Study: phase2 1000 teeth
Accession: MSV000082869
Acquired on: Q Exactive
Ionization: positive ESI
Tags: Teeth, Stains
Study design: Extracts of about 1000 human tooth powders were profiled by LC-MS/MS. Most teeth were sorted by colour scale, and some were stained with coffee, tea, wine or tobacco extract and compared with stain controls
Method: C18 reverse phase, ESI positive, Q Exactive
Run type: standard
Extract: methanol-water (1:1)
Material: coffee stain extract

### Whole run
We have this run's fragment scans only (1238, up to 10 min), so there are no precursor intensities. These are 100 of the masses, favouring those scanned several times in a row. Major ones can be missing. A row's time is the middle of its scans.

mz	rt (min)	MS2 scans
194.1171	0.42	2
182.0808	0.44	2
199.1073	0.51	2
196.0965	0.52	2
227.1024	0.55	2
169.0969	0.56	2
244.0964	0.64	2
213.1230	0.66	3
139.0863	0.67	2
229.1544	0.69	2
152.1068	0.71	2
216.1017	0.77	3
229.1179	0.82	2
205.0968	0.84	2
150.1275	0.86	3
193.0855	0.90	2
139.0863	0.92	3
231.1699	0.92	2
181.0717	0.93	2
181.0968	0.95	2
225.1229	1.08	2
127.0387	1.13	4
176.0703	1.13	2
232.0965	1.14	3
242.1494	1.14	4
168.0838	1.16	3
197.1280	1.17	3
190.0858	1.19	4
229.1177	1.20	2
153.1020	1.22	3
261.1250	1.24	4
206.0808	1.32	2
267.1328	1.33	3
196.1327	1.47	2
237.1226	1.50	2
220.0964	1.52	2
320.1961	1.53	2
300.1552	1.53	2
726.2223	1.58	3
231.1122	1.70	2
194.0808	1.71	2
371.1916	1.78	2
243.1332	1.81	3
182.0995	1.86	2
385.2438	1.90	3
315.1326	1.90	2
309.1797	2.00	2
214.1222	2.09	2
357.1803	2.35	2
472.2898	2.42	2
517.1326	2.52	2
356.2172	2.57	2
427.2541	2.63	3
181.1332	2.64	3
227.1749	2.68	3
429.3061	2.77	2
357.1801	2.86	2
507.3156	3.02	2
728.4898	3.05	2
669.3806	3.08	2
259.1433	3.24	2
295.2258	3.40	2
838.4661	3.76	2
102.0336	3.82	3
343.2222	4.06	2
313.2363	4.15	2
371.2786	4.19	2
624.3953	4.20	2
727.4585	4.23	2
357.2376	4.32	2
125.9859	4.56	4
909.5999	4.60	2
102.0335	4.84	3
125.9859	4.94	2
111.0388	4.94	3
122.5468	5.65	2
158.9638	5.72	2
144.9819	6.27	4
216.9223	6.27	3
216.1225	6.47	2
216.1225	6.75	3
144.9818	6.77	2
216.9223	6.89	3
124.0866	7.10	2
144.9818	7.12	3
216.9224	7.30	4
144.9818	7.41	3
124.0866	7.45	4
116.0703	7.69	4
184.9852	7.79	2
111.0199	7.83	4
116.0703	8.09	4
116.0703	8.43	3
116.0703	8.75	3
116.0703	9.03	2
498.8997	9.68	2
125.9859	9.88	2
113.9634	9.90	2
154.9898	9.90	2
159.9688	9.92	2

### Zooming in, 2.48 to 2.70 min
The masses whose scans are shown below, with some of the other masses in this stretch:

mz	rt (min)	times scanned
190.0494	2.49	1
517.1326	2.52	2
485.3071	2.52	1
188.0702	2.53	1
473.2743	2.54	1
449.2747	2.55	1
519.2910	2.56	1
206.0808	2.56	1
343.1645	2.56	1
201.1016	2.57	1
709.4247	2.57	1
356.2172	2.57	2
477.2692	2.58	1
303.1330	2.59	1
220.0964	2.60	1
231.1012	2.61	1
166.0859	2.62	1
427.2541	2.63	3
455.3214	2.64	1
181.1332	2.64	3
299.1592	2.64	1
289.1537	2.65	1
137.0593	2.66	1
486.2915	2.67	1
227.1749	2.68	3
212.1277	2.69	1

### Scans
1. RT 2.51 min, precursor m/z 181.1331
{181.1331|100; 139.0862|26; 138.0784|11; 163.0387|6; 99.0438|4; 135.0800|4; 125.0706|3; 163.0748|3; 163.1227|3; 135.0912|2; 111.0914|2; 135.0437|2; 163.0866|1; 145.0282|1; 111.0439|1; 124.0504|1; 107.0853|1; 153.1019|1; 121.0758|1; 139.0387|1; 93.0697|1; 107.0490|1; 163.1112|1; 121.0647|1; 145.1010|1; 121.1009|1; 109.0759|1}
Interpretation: C10H17N2O+; most likely C10H16N2O as [M+H]+. No structure assigned. (p = 0.81). Likely class: Diazines.
Assigned peaks: 111.0914 C6H11N2+ (C4H6O lost); 125.0706 C6H9N2O+ (C4H8 lost); 135.0800 C9H11O+ (CH6N2 lost); 135.0912 C8H11N2+ (C2H6O lost); 138.0784 C7H10N2O+•; 139.0862 C7H11N2O+ (C3H6 lost); 163.1227 C10H15N2+ (H2O lost); 181.1331 C10H17N2O+ (precursor)

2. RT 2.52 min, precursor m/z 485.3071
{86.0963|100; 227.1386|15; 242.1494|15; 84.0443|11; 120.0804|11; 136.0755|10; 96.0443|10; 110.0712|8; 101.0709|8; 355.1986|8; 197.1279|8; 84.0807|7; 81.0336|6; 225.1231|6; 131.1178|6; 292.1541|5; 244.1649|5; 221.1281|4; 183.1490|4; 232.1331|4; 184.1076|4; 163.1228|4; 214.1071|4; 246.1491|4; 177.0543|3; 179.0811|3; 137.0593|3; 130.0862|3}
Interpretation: By mass alone: 136.0755 C8H10NO+, 131.1178 C6H15N2O+, 120.0804 C8H10N+, 110.0712 C5H8N3+, 101.0709 C4H9N2O+, 96.0443 C5H6NO+, 86.0963 C5H12N+, 84.0807 C5H10N+, 84.0443 C4H6NO+, 81.0336 C5H5O+. Possible markers: 86.0963 (leucine or isoleucine immonium). Formula candidates: C22H41N6O6+, score 0.19. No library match.

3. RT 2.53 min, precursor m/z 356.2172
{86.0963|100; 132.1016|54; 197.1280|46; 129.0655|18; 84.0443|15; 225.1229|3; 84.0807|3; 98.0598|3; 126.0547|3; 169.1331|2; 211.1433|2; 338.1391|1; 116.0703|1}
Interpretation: Composition C17H30N3O5+; not identified further. (p = 1.00).
Assigned peaks: 84.0443 C4H6NO+; 86.0963 C5H12N+; 129.0655 C5H9N2O2+; 132.1016 C6H14NO2+; 197.1280 C10H17N2O2+

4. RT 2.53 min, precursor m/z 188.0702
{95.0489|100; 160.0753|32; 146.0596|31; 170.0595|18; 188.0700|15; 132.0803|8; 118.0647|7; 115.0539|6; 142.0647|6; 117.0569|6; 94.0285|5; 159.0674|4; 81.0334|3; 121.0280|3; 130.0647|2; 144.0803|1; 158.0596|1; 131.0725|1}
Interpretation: Composition C11H10NO2+; not identified further. (p = 1.00).
Assigned peaks: 94.0285 C5H4NO+ (C6H6O lost); 95.0489 C6H7O+ (C5H3NO lost); 115.0539 C9H7+ (C2H3NO2 lost); 118.0647 C8H8N+ (C3H2O2 lost); 132.0803 C9H10N+ (C2O2 lost); 142.0647 C10H8N+ (CH2O2 lost); 146.0596 C9H8NO+ (C2H2O lost); 160.0753 C10H10NO+ (CO lost); 170.0595 C11H8NO+ (H2O lost); 188.0700 C11H10NO2+ (precursor)

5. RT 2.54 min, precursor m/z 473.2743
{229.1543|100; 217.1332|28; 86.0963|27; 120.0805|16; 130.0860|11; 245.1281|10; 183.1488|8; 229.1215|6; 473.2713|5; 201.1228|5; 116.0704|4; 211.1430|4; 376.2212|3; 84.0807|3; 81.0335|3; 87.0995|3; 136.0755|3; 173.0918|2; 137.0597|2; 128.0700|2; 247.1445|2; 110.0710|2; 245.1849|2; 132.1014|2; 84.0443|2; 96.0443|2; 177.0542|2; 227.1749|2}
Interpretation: C25H37N4O5+; most likely C25H36N4O5 as [M+H]+. No structure assigned. (p = 0.94). Likely class: Polypeptides.
Assigned peaks: 86.0963 C5H12N+; 116.0704 C5H10NO2+; 120.0805 C8H10N+; 130.0860 C6H12NO2+; 183.1488 C10H19N2O+; 201.1228 C9H17N2O3+; 217.1332 C13H17N2O+; 229.1215 C15H17O2+; 229.1543 C11H21N2O3+; 245.1281 C14H17N2O2+; 473.2713 C25H37N4O5+ (precursor)
Ranked candidates for C25H36N4O5 [M+H]+: CCC(C)C(NC(=O)C1CCCN1C(=O)C(Cc1ccccc1)NC(=O)C1CCCN1)C(=O)O (in silico), p=0.19; CC(C)CC(NC(=O)C1CCCN1C(=O)C(Cc1ccccc1)NC(=O)C1CCCN1)C(=O)O (in silico), p=0.03; none of these, p=0.78

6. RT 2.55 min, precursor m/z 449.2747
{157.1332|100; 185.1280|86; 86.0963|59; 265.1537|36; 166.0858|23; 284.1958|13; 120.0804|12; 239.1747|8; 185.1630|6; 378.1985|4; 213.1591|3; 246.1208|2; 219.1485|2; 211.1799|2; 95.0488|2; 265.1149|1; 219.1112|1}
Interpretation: C23H37N4O5+; most likely C23H36N4O5 as [M+H]+. No structure assigned. (p = 0.99). Likely class: Polypeptides.
Assigned peaks: 86.0963 C5H12N+; 120.0804 C8H10N+; 157.1332 C8H17N2O+; 166.0858 C9H12NO2+; 185.1280 C9H17N2O2+; 239.1747 C13H23N2O2+; 265.1537 C14H21N2O3+; 284.1958 C14H26N3O3+

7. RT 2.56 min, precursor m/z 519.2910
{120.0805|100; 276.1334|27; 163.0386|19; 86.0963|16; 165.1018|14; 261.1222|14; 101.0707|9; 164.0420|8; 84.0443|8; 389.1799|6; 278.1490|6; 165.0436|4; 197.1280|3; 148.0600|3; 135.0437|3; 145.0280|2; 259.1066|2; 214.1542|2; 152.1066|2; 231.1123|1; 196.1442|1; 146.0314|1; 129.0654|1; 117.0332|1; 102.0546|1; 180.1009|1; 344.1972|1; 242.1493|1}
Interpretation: Best ion formula, uncertain: C25H39N6O6+. This ion alone may not settle the call. (p = 0.54).
Assigned peaks: 84.0443 C4H6NO+; 86.0963 C5H12N+; 101.0707 C4H9N2O+; 120.0805 C8H10N+; 163.0386 C9H7O3+; 165.1018 C9H13N2O+; 261.1222 C14H17N2O3+; 276.1334 C14H18N3O3+; 278.1490 C14H20N3O3+; 389.1799 C19H25N4O5+

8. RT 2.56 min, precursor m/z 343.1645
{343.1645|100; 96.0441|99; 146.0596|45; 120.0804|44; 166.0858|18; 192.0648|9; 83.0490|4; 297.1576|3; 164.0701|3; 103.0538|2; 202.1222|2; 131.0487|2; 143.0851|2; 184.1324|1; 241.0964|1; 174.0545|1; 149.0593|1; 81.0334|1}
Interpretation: C19H23N2O4+; most likely C19H22N2O4 as [M+H]+. No structure assigned. (p = 0.86). Likely class: Carboxylic acids and derivatives.
Assigned peaks: 83.0490 C5H7O+; 96.0441 C5H6NO+; 120.0804 C8H10N+; 146.0596 C9H8NO+; 166.0858 C9H12NO2+; 192.0648 C10H10NO3+; 343.1645 C19H23N2O4+ (precursor)

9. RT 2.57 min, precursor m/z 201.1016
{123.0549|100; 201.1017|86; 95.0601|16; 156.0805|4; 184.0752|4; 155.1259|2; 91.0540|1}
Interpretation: C12H13N2O+; most likely C12H12N2O as [M+H]+. No structure assigned. (p = 0.98).
Assigned peaks: 95.0601 C5H7N2+; 123.0549 C6H7N2O+ (C6H6 lost); 201.1017 C12H13N2O+ (precursor)
Ranked candidates for C12H12N2O [M+H]+: 3-benzyl-5-methyl-1H-pyrazin-2-one, Cc1c[nH]c(=O)c(Cc2ccccc2)n1, p=0.19; Cc1cnc(Cc2ccccc2)c(=O)[nH]1 (in silico), p=0.04; none of these, p=0.77

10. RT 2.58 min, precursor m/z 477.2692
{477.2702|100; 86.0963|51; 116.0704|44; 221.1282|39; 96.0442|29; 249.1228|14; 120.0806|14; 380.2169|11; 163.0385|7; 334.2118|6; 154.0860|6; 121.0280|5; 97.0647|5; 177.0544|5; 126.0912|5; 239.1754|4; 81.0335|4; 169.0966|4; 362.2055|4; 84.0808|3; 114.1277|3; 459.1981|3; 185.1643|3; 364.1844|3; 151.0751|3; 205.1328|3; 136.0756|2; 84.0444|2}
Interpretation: Best ion formula, uncertain: C24H37N4O6+. (p = 0.80).
Assigned peaks: 81.0335 C5H5O+; 84.0444 C4H6NO+; 84.0808 C5H10N+; 86.0963 C5H12N+; 96.0442 C5H6NO+; 97.0647 C6H9O+; 114.1277 C7H16N+; 116.0704 C5H10NO2+; 120.0806 C8H10N+; 121.0280 C7H5O2+; 126.0912 C7H12NO+; 136.0756 C8H10NO+; 151.0751 C9H11O2+; 154.0860 C8H12NO2+; 163.0385 C9H7O3+; 169.0966 C8H13N2O2+; 177.0544 C10H9O3+; 185.1643 C10H21N2O+; 205.1328 C12H17N2O+; 221.1282 C12H17N2O2+; 239.1754 C13H23N2O2+; 249.1228 C13H17N2O3+; 334.2118 C18H28N3O3+; 362.2055 C19H28N3O4+; 364.1844 C18H26N3O5+; 380.2169 C19H30N3O5+ (C5H7NO lost); 477.2702 C24H37N4O6+ (precursor)

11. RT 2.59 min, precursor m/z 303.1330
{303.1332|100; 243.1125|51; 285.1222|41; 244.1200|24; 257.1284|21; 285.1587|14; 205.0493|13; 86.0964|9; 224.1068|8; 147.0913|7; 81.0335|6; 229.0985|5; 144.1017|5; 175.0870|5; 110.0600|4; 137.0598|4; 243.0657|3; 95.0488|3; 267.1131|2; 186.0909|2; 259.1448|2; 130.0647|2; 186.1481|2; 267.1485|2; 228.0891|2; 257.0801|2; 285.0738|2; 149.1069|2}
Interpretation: C16H19N2O4+; most likely C16H18N2O4 as [M+H]+. No structure assigned. (p = 0.84).
Assigned peaks: 81.0335 C5H5O+; 86.0964 C5H12N+; 95.0488 C6H7O+; 110.0600 C6H8NO+; 130.0647 C9H8N+; 137.0598 C8H9O2+; 144.1017 C7H14NO2+; 147.0913 C9H11N2+; 175.0870 C10H11N2O+; 186.0909 C12H12NO+; 205.0493 C11H9O4+ (C5H10N2 lost); 224.1068 C15H14NO+ (CH5NO3 lost); 243.0657 C14H11O4+ (C2H8N2 lost); 243.1125 C14H15N2O2+ (C2H4O2 lost); 244.1200 C14H16N2O2+•; 257.1284 C15H17N2O2+ (CH2O2 lost); 267.1131 C16H15N2O2+ (2 H2O lost); 285.1222 C16H17N2O3+ (H2O lost); 303.1332 C16H19N2O4+ (precursor)
Ranked candidates for C16H18N2O4 [M+H]+: C=CC1=C(C)C(=CC2=C(C)C(CCC(=O)O)C(=O)N2)NC1=O, p=0.15; C=CC1=C(C)C(=O)NC1=CC1=C(C)C(CCC(=O)O)C(=O)N1, p=0.13; none of these, p=0.72

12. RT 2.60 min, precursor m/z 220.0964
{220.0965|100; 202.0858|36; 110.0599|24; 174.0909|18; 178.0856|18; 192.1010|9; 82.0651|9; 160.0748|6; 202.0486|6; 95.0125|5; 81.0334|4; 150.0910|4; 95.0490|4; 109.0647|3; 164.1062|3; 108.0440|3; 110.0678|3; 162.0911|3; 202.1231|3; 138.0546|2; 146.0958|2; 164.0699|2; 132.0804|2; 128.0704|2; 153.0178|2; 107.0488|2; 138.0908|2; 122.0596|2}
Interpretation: Composition C12H14NO3+; not identified further. (p = 1.00).
Assigned peaks: 81.0334 C5H5O+; 82.0651 C5H8N+; 95.0125 C5H3O2+; 95.0490 C6H7O+; 107.0488 C7H7O+; 108.0440 C6H6NO+; 109.0647 C7H9O+; 110.0599 C6H8NO+; 122.0596 C7H8NO+ (C5H6O2 lost); 128.0704 C6H10NO2+ (C6H4O lost); 132.0804 C9H10N+ (C3H4O3 lost); 138.0546 C7H8NO2+ (C5H6O lost); 138.0908 C8H12NO+ (C4H2O2 lost); 146.0958 C10H12N+ (C2H2O3 lost); 150.0910 C9H12NO+ (C3H2O2 lost); 160.0748 C10H10NO+ (C2H4O2 lost); 162.0911 C10H12NO+ (C2H2O2 lost); 164.0699 C9H10NO2+ (C3H4O lost); 164.1062 C10H14NO+ (C2O2 lost); 174.0909 C11H12NO+ (CH2O2 lost); 178.0856 C10H12NO2+ (C2H2O lost); 192.1010 C11H14NO2+ (CO lost); 202.0858 C12H12NO2+ (H2O lost); 220.0965 C12H14NO3+ (precursor)

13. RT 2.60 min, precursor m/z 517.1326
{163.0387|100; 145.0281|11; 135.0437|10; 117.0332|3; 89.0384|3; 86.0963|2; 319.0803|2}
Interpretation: [M+H]+ of C25H24O12: Isochlorogenic acid A, O=C(C=Cc1ccc(O)c(O)c1)OC1CC(O)(C(=O)O)CC(OC(=O)C=Cc2ccc(O)c(O)c2)C1O, or an isomer much like it. (p = 0.95). Likely class: Organooxygen compounds.
Assigned peaks: 135.0437 C8H7O2+; 145.0281 C9H5O2+; 163.0387 C9H7O3+
Ranked candidates for C25H24O12 [M+H]+: Isochlorogenic acid A, O=C(C=Cc1ccc(O)c(O)c1)OC1CC(O)(C(=O)O)CC(OC(=O)C=Cc2ccc(O)c(O)c2)C1O, p=0.42; 3,4-di-O-caffeoylquinic acid, O=C(C=Cc1ccc(O)c(O)c1)OC1CC(O)(C(=O)O)CC(O)C1OC(=O)C=Cc1ccc(O)c(O)c1, p=0.17; Cynarin, O=C(C=Cc1ccc(O)c(O)c1)OC1CC(OC(=O)C=Cc2ccc(O)c(O)c2)(C(=O)O)CC(O)C1O, p=0.13; 1,4-Dicaffeoylquinic acid, O=C(C=Cc1ccc(O)c(O)c1)OC1C(O)CC(OC(=O)C=Cc2ccc(O)c(O)c2)(C(=O)O)CC1O, p=0.06; none of these, p=0.22

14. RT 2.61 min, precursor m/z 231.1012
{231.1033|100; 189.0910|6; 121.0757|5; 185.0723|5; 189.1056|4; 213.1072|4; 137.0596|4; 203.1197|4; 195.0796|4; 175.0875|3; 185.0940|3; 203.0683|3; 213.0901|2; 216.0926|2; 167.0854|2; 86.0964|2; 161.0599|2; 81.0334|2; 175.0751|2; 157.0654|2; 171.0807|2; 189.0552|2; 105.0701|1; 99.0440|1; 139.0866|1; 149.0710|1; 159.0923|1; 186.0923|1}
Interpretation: Precursor loses H2O to 213.0901, 2 H2O to 195.0796, C2H2O to 189.0910, CH2O2 + H2O to 167.0854. By mass alone: 139.0866 C7H11N2O+, 121.0757 C7H9N2+, 105.0701 C8H9+, 99.0440 C5H7O2+, 86.0964 C5H12N+, 81.0334 C5H5O+. Possible markers: 86.0964 (leucine or isoleucine immonium). No confident formula. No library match.

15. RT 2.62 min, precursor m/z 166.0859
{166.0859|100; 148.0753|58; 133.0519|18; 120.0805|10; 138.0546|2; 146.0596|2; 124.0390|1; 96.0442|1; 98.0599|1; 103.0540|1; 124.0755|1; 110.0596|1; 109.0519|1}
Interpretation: Composition C9H12NO2+; not identified further. (p = 1.00).
Assigned peaks: 120.0805 C8H10N+ (CH2O2 lost); 133.0519 C8H7NO+•; 148.0753 C9H10NO+ (H2O lost); 166.0859 C9H12NO2+ (precursor)

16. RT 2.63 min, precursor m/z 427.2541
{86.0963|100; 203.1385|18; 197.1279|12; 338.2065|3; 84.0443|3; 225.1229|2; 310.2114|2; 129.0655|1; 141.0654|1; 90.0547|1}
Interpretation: C20H35N4O6+; most likely C20H34N4O6 as [M+H]+. No structure assigned. (p = 0.89). Likely class: Polypeptides.
Assigned peaks: 86.0963 C5H12N+; 197.1279 C10H17N2O2+; 203.1385 C9H19N2O3+

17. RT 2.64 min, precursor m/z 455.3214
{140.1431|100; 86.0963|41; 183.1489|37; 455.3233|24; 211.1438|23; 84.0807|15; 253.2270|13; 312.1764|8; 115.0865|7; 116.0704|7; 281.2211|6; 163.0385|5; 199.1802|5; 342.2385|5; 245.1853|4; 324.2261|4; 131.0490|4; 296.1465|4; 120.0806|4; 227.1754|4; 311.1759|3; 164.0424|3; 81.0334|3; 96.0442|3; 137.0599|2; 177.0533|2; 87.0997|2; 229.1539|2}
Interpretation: C23H43N4O5+; most likely C23H42N4O5 as [M+H]+. No structure assigned. (p = 0.91).
Assigned peaks: 84.0807 C5H10N+; 86.0963 C5H12N+; 115.0865 C5H11N2O+; 116.0704 C5H10NO2+; 131.0490 C9H7O+; 140.1431 C9H18N+; 163.0385 C9H7O3+; 183.1489 C10H19N2O+; 199.1802 C11H23N2O+; 211.1438 C11H19N2O2+; 245.1853 C12H25N2O3+; 253.2270 C15H29N2O+; 281.2211 C16H29N2O2+; 324.2261 C17H30N3O3+; 342.2385 C17H32N3O4+; 455.3233 C23H43N4O5+ (precursor)

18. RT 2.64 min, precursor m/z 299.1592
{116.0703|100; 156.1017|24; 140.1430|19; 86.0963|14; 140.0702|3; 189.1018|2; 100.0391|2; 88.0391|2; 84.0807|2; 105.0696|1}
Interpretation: C14H23N2O5+; most likely C14H22N2O5 as [M+H]+. No structure assigned. (p = 0.97). Likely class: Carboxylic acids and derivatives.
Assigned peaks: 86.0963 C5H12N+; 116.0703 C5H10NO2+; 140.1430 C9H18N+; 156.1017 C8H14NO2+
Ranked candidates for C14H22N2O5 [M+H]+: CCC(C)C(NC(=O)C1CO1)C(=O)N1CCCC1C(=O)O, p=0.13; CC(C)CC(NC(=O)C1CO1)C(=O)N1CCCC1C(=O)O (in silico), p=0.03; none of these, p=0.84

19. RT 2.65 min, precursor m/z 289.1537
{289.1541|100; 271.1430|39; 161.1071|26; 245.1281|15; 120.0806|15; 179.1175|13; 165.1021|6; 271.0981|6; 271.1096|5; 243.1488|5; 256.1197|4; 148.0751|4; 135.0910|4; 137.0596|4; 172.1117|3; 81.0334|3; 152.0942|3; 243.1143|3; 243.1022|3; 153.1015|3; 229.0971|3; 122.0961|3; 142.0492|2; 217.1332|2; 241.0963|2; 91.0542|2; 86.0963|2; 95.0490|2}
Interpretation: C16H21N2O3+; most likely C16H20N2O3 as [M+H]+. No structure assigned. (p = 0.83).
Assigned peaks: 81.0334 C5H5O+; 86.0963 C5H12N+; 91.0542 C7H7+; 95.0490 C6H7O+; 120.0806 C8H10N+; 122.0961 C8H12N+; 135.0910 C8H11N2+; 137.0596 C8H9O2+; 142.0492 C6H8NO3+; 148.0751 C9H10NO+; 153.1015 C8H13N2O+; 161.1071 C10H13N2+; 165.1021 C9H13N2O+; 172.1117 C12H14N+; 179.1175 C10H15N2O+; 217.1332 C13H17N2O+ (C3H4O2 lost); 229.0971 C13H13N2O2+ (C3H8O lost); 241.0963 C14H13N2O2+; 243.1488 C15H19N2O+ (CH2O2 lost); 245.1281 C14H17N2O2+ (C2H4O lost); 256.1197 C15H16N2O2+•; 271.1430 C16H19N2O2+ (H2O lost); 289.1541 C16H21N2O3+ (precursor)

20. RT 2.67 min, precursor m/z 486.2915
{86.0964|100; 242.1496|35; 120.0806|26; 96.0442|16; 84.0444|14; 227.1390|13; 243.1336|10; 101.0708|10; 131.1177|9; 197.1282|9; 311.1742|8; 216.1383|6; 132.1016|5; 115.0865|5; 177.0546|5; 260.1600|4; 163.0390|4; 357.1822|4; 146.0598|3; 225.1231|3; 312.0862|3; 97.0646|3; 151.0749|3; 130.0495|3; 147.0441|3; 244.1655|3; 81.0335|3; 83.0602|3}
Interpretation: Best ion formula, uncertain: C22H40N5O7+. (p = 0.58).
Assigned peaks: 84.0444 C4H6NO+; 86.0964 C5H12N+; 96.0442 C5H6NO+; 101.0708 C4H9N2O+; 115.0865 C5H11N2O+; 120.0806 C8H10N+; 131.1177 C6H15N2O+; 132.1016 C6H14NO2+; 163.0390 C9H7O3+; 177.0546 C10H9O3+; 197.1282 C10H17N2O2+; 216.1383 C14H18NO+; 227.1390 C11H19N2O3+; 242.1496 C11H20N3O3+; 243.1336 C11H19N2O4+; 260.1600 C11H22N3O4+; 311.1742 C19H23N2O2+

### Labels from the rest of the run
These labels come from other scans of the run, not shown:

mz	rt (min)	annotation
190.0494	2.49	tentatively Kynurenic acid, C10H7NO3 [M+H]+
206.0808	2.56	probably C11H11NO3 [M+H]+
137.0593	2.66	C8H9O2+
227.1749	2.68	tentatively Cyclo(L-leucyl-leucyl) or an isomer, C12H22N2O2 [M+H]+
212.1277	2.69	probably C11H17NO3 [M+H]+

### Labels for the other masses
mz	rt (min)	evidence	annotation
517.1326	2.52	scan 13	Isochlorogenic acid A or an isomer, C25H24O12 [M+H]+
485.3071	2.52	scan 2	no label
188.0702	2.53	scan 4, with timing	probably [M+H-H2O]+ of the molecule that gives 206.0808 (C11H11NO3)
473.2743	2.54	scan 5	probably C25H36N4O5 [M+H]+
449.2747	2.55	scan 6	probably C23H36N4O5 [M+H]+
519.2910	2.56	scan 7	tentatively C25H39N6O6+
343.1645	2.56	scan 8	probably C19H22N2O4 [M+H]+
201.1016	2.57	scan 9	probably C12H12N2O [M+H]+
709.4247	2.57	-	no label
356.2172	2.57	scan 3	C17H30N3O5+
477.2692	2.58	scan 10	tentatively C24H37N4O6+
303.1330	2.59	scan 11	probably C16H18N2O4 [M+H]+
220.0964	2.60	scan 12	C12H14NO3+
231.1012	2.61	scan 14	no label
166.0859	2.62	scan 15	C9H12NO2+
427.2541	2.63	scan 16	probably C20H34N4O6 [M+H]+
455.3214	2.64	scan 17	probably C23H42N4O5 [M+H]+
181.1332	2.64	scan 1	probably C10H16N2O [M+H]+
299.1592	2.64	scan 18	probably C14H22N2O5 [M+H]+
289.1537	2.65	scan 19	probably C16H20N2O3 [M+H]+
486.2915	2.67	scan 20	tentatively C22H40N5O7+

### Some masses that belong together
- At 2.56 min, 2 masses probably come from one molecule, C11H11NO3: 206.0808 [M+H]+ and 188.0702 [M+H-H2O]+.